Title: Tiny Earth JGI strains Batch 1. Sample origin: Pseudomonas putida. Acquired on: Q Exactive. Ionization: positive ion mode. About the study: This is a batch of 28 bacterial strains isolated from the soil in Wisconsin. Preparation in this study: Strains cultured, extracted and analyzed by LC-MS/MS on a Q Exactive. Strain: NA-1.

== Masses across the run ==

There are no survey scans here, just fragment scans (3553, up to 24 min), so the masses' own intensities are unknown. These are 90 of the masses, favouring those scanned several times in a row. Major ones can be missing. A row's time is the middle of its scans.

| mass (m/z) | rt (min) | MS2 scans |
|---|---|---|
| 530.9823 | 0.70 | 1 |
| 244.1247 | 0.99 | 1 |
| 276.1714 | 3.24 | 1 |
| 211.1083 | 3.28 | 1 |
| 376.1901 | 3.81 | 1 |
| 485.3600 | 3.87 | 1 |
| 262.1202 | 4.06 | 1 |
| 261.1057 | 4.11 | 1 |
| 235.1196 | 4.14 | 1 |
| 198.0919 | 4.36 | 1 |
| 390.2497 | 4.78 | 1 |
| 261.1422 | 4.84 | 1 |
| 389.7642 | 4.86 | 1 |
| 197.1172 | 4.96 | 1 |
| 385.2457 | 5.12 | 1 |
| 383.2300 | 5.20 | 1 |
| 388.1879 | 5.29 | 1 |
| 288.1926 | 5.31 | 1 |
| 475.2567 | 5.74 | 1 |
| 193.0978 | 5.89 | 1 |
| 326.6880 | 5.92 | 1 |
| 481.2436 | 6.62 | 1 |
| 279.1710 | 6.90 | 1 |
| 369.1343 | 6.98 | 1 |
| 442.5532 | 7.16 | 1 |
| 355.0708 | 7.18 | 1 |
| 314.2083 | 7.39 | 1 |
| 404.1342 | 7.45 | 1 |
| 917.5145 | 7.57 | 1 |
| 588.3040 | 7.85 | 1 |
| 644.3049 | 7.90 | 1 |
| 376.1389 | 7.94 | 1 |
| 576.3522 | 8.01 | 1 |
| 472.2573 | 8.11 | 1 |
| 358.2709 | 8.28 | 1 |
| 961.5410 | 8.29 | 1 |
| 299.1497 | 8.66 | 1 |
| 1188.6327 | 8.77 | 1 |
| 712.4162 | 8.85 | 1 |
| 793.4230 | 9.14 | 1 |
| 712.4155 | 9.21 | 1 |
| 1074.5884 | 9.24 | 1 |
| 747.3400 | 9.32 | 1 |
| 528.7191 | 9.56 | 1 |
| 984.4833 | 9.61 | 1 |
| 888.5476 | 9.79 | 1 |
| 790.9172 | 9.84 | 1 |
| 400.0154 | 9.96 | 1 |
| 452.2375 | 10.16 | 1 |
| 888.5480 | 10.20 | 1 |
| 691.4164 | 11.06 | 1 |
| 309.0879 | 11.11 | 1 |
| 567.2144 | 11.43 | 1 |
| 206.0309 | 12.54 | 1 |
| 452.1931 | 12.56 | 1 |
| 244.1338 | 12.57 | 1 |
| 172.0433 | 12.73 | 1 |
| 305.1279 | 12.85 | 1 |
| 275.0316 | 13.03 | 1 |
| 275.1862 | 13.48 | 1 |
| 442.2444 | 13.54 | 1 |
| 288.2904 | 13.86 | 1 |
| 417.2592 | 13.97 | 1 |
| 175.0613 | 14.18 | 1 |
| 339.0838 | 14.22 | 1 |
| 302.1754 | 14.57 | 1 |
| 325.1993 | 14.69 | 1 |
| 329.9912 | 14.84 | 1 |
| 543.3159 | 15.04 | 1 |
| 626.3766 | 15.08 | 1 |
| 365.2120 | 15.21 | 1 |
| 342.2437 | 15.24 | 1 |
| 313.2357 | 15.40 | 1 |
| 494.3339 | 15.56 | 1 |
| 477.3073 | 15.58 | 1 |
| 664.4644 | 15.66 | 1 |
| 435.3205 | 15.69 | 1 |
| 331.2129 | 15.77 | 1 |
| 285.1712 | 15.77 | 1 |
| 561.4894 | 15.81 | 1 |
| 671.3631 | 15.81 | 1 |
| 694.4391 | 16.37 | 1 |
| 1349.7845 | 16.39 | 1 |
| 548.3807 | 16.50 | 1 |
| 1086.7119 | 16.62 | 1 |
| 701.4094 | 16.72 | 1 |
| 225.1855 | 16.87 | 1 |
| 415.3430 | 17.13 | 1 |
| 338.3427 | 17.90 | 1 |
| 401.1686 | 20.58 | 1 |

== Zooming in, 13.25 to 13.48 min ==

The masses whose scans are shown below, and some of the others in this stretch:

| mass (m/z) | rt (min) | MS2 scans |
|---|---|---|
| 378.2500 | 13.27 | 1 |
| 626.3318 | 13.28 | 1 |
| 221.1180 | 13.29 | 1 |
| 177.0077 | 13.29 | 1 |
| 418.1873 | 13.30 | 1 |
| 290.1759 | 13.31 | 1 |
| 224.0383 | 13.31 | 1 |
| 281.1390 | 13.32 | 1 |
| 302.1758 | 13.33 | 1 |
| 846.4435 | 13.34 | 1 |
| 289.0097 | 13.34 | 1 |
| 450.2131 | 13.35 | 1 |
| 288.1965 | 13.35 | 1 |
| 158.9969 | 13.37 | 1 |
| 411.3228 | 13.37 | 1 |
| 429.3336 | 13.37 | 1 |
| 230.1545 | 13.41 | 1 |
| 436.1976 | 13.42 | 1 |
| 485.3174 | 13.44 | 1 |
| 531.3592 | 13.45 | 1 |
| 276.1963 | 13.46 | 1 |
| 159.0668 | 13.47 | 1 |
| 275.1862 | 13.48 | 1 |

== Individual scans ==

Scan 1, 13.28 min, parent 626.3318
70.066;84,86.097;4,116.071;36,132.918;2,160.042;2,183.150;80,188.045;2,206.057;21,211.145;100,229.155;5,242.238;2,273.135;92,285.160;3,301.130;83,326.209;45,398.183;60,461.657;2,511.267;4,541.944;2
Likely formula C31H43N7O7 ([M+H]+, ion C31H44N7O7+).
Assigned peaks:
  70.066: C4H8N+
  116.071: C5H10NO2+
  183.150: C10H19N2O+
  206.057: C9H8N3O3+
  211.145: C11H19N2O2+
  229.155: C11H21N2O3+
  326.209: C16H28N3O4+
  398.183: C20H24N5O4+

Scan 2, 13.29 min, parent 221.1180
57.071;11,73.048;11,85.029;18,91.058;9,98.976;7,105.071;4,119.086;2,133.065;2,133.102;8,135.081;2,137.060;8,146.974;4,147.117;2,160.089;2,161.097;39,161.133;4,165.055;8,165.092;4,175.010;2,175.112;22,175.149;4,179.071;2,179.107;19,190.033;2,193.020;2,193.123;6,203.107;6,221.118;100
Composition C13H17O3+; not identified further.
Assigned peaks:
  57.071: C4H9+
  85.029: C4H5O2+
  105.071: C8H9+
  119.086: C9H11+
  133.065: C9H9O+
  133.102: C10H13+
  135.081: C9H11O+
  137.060: C8H9O2+
  147.117: C11H15+
  161.097: C11H13O+
  165.055: C9H9O3+
  165.092: C10H13O2+
  175.112: C12H15O+
  179.071: C10H11O3+
  179.107: C11H15O2+
  193.123: C12H17O2+
  203.107: C13H15O2+
  221.118: precursor

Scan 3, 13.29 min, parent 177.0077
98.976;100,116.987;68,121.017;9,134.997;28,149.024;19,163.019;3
Reads as calcium adduct ion (CaC4H9O5+).

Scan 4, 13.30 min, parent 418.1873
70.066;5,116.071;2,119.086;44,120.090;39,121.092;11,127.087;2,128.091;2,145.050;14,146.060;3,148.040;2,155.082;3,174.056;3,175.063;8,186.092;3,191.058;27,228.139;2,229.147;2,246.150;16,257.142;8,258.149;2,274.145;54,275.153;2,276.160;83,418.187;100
Fragments with one fitting formula: 145.050 C6H9O4+, 119.086 C9H11+. No formula scored well. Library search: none.

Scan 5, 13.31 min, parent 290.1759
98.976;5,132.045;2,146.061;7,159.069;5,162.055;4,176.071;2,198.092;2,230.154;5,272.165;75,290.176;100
Composition C17H24NO3+; not identified further.
Assigned peaks:
  146.061: C9H8NO+
  162.055: C9H8NO2+
  230.154: C15H20NO+
  272.165: C17H22NO2+
  290.176: precursor

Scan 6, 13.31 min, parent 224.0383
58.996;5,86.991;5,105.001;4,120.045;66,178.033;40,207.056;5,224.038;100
C10H9NO3S, seen as [M+H]+. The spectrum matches Dihydroaeruginoic acid, O=C(O)C1CSC(c2ccccc2O)=N1 (MSI level 2).
Assigned peaks:
  58.996: C2H3S+
  86.991: C3H3OS+
  105.001: C3H5O2S+
  120.045: C7H6NO+
  178.033: C9H8NOS+
  224.038: precursor

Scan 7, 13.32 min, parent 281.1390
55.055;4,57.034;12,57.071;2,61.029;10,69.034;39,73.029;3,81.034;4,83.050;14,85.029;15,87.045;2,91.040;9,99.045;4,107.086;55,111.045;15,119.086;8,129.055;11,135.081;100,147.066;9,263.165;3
Composition C15H21O5+; not identified further.
Candidates for C15H22O6 [M+H-H2O]+, with the chance of each:
  Cc1ccc(C2OC(CO)C(O)C(C(O)CO)O2)cc1C (0.27)
  Cc1ccc(C2OCC(O)C(C(O)C(O)CO)O2)cc1C (0.09)
  Cc1ccc(C2OCC(O)C(C(O)C(O)CO)O2)c(C)c1 (0.07)
  other (0.57)
Assigned peaks:
  57.034: C3H5O+
  61.029: C2H5O2+
  69.034: C4H5O+
  83.050: C5H7O+
  85.029: C4H5O2+
  91.040: C3H7O3+
  107.086: C8H11+
  111.045: C6H7O2+
  119.086: C9H11+
  129.055: C6H9O3+
  135.081: C9H11O+
  147.066: C6H11O4+

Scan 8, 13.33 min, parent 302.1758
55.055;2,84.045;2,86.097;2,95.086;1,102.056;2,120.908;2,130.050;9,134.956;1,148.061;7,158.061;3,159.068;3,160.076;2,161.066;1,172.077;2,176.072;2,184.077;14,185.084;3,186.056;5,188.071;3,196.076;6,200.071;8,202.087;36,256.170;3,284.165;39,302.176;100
C18H24NO3+ fits the precursor's mass; [M+H]+ of C18H23NO3. Structure not assigned.
Assigned peaks:
  55.055: C4H7+
  84.045: C4H6NO+
  86.097: C5H12N+
  102.056: C4H8NO2+
  130.050: C5H8NO3+
  158.061: C10H8NO+
  160.076: C10H10NO+
  172.077: C11H10NO+
  176.072: C10H10NO2+
  184.077: C12H10NO+
  186.056: C11H8NO2+
  188.071: C11H10NO2+
  200.071: C12H10NO2+
  202.087: C12H12NO2+
  256.170: C17H22NO+
  284.165: C18H22NO2+
  302.176: precursor

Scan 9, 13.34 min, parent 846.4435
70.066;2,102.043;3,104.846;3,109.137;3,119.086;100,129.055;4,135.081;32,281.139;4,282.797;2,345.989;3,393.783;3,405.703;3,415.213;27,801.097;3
Fragments with one fitting formula: 135.081 C9H11O+, 119.086 C9H11+. No formula scored well. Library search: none.

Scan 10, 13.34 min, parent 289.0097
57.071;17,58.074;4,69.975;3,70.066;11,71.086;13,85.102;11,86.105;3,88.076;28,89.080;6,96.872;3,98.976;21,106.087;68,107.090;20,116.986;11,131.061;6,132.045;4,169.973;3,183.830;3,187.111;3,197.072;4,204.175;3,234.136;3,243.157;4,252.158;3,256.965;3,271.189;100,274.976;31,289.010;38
Fragments with one fitting formula: 88.076 C4H10NO+, 85.102 C6H13+. No formula scored well. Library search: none.

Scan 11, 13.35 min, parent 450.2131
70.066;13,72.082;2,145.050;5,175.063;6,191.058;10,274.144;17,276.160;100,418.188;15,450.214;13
Tentative composition C23H32NO8+.
Assigned peaks:
  70.066: C4H8N+
  145.050: C6H9O4+
  191.058: C10H9NO3+•
  274.144: C16H20NO3+
  276.160: C16H22NO3+
  418.188: C22H28NO7+
  450.214: precursor

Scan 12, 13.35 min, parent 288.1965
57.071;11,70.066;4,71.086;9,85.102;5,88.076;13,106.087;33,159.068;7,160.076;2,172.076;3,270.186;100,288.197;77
Composition C18H26NO2+; not identified further.
Assigned peaks:
  57.071: C4H9+
  70.066: C4H8N+
  71.086: C5H11+
  85.102: C6H13+
  88.076: C4H10NO+
  106.087: C4H12NO2+
  270.186: C18H24NO+
  288.197: precursor

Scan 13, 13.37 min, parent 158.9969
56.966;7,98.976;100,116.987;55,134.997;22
Reads as inorganic or metal-containing ion.

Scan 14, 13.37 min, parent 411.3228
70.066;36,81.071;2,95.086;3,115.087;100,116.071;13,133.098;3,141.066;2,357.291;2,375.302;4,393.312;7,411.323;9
Composition C23H43N2O4+; not identified further. Class: Carboxylic acids and derivatives.
Assigned peaks:
  70.066: C4H8N+
  115.087: C5H11N2O+
  116.071: C5H10NO2+
  375.302: C23H39N2O2+
  393.312: C23H41N2O3+
  411.323: precursor

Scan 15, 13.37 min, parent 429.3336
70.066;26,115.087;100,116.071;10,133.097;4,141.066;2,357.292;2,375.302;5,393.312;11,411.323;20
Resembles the [M+H]+ spectrum of FA 17:1 amide of ornithine (m/z 383.3268); the precursor differs by +CH2O2. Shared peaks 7, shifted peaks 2. Ion C23H45N2O5+, neutral C23H44N2O5. Treat the relationship as a lead only.
Assigned peaks:
  70.066: C4H8N+
  115.087: C5H11N2O+
  116.071: C5H10NO2+
  133.097: C5H13N2O2+
  393.312: C23H41N2O3+
  411.323: C23H43N2O4+

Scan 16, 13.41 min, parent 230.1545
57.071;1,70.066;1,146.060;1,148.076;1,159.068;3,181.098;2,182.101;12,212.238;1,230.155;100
Tentative composition C15H20NO+.

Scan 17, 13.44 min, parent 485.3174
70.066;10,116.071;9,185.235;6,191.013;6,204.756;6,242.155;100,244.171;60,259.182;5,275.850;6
Tentative composition C32H41N2O2+.
Candidates for C32H40N2O2 [M+H]+, with the chance of each:
  Nc1cc(C23CC4CC(C2)CC(C25CC6CC(CC(c7ccc(O)c(N)c7)(C6)C2)C5)(C4)C3)ccc1O (0.12)
  other (0.88)
Assigned peaks:
  70.066: C4H8N+
  116.071: C5H10NO2+
  242.155: C16H20NO+
  244.171: C16H22NO+
  259.182: C16H23N2O+

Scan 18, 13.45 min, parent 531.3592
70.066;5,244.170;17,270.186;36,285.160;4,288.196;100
Ranked ion formulas (unconfirmed): C34H47N2O3+ 0.51. The first would be C34H46N2O3 as [M+H]+. Assuming C34H47N2O3+: assigned ions: 288.196 C18H26NO2+, 285.160 C17H21N2O2+, 270.186 C18H24NO+, 244.170 C16H22NO+, 70.066 C4H8N+. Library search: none.

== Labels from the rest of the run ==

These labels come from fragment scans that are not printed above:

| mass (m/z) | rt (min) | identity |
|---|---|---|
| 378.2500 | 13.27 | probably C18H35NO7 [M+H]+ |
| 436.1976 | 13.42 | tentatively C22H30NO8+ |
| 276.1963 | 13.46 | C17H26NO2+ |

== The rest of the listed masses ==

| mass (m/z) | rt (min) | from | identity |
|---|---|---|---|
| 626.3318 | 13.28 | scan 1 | probably C31H43N7O7 [M+H]+ |
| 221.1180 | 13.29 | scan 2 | C13H17O3+ |
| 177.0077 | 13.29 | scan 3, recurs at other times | probably a calcium adduct ion (perhaps background, or a peak's tail) |
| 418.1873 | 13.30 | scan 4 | no label |
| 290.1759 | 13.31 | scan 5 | C17H24NO3+ |
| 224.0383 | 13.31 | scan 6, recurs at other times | putatively Dihydroaeruginoic acid, C10H9NO3S [M+H]+ (perhaps background, or a peak's tail) |
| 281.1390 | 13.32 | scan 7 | C15H21O5+ |
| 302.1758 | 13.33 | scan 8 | probably C18H23NO3 [M+H]+ |
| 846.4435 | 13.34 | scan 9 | no label |
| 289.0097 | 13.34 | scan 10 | no label |
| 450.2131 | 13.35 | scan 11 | tentatively C23H32NO8+ |
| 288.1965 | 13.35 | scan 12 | C18H26NO2+ |
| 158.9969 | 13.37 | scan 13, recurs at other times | probably an inorganic or metal-containing ion (perhaps background, or a peak's tail) |
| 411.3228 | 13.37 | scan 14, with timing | probably [M+H-H2O]+ of the molecule that gives 429.3336 (C23H44N2O5) |
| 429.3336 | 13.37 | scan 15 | probably C23H44N2O5 [M+H]+ |
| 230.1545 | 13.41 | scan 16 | tentatively C15H20NO+ |
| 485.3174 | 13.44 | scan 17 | tentatively C32H41N2O2+ |
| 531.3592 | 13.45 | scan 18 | no label |
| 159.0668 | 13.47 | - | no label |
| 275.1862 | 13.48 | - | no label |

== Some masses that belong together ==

- At 13.37 min, 2 masses probably come from one molecule, C23H44N2O5: 429.3336 [M+H]+ and 411.3228 [M+H-H2O]+.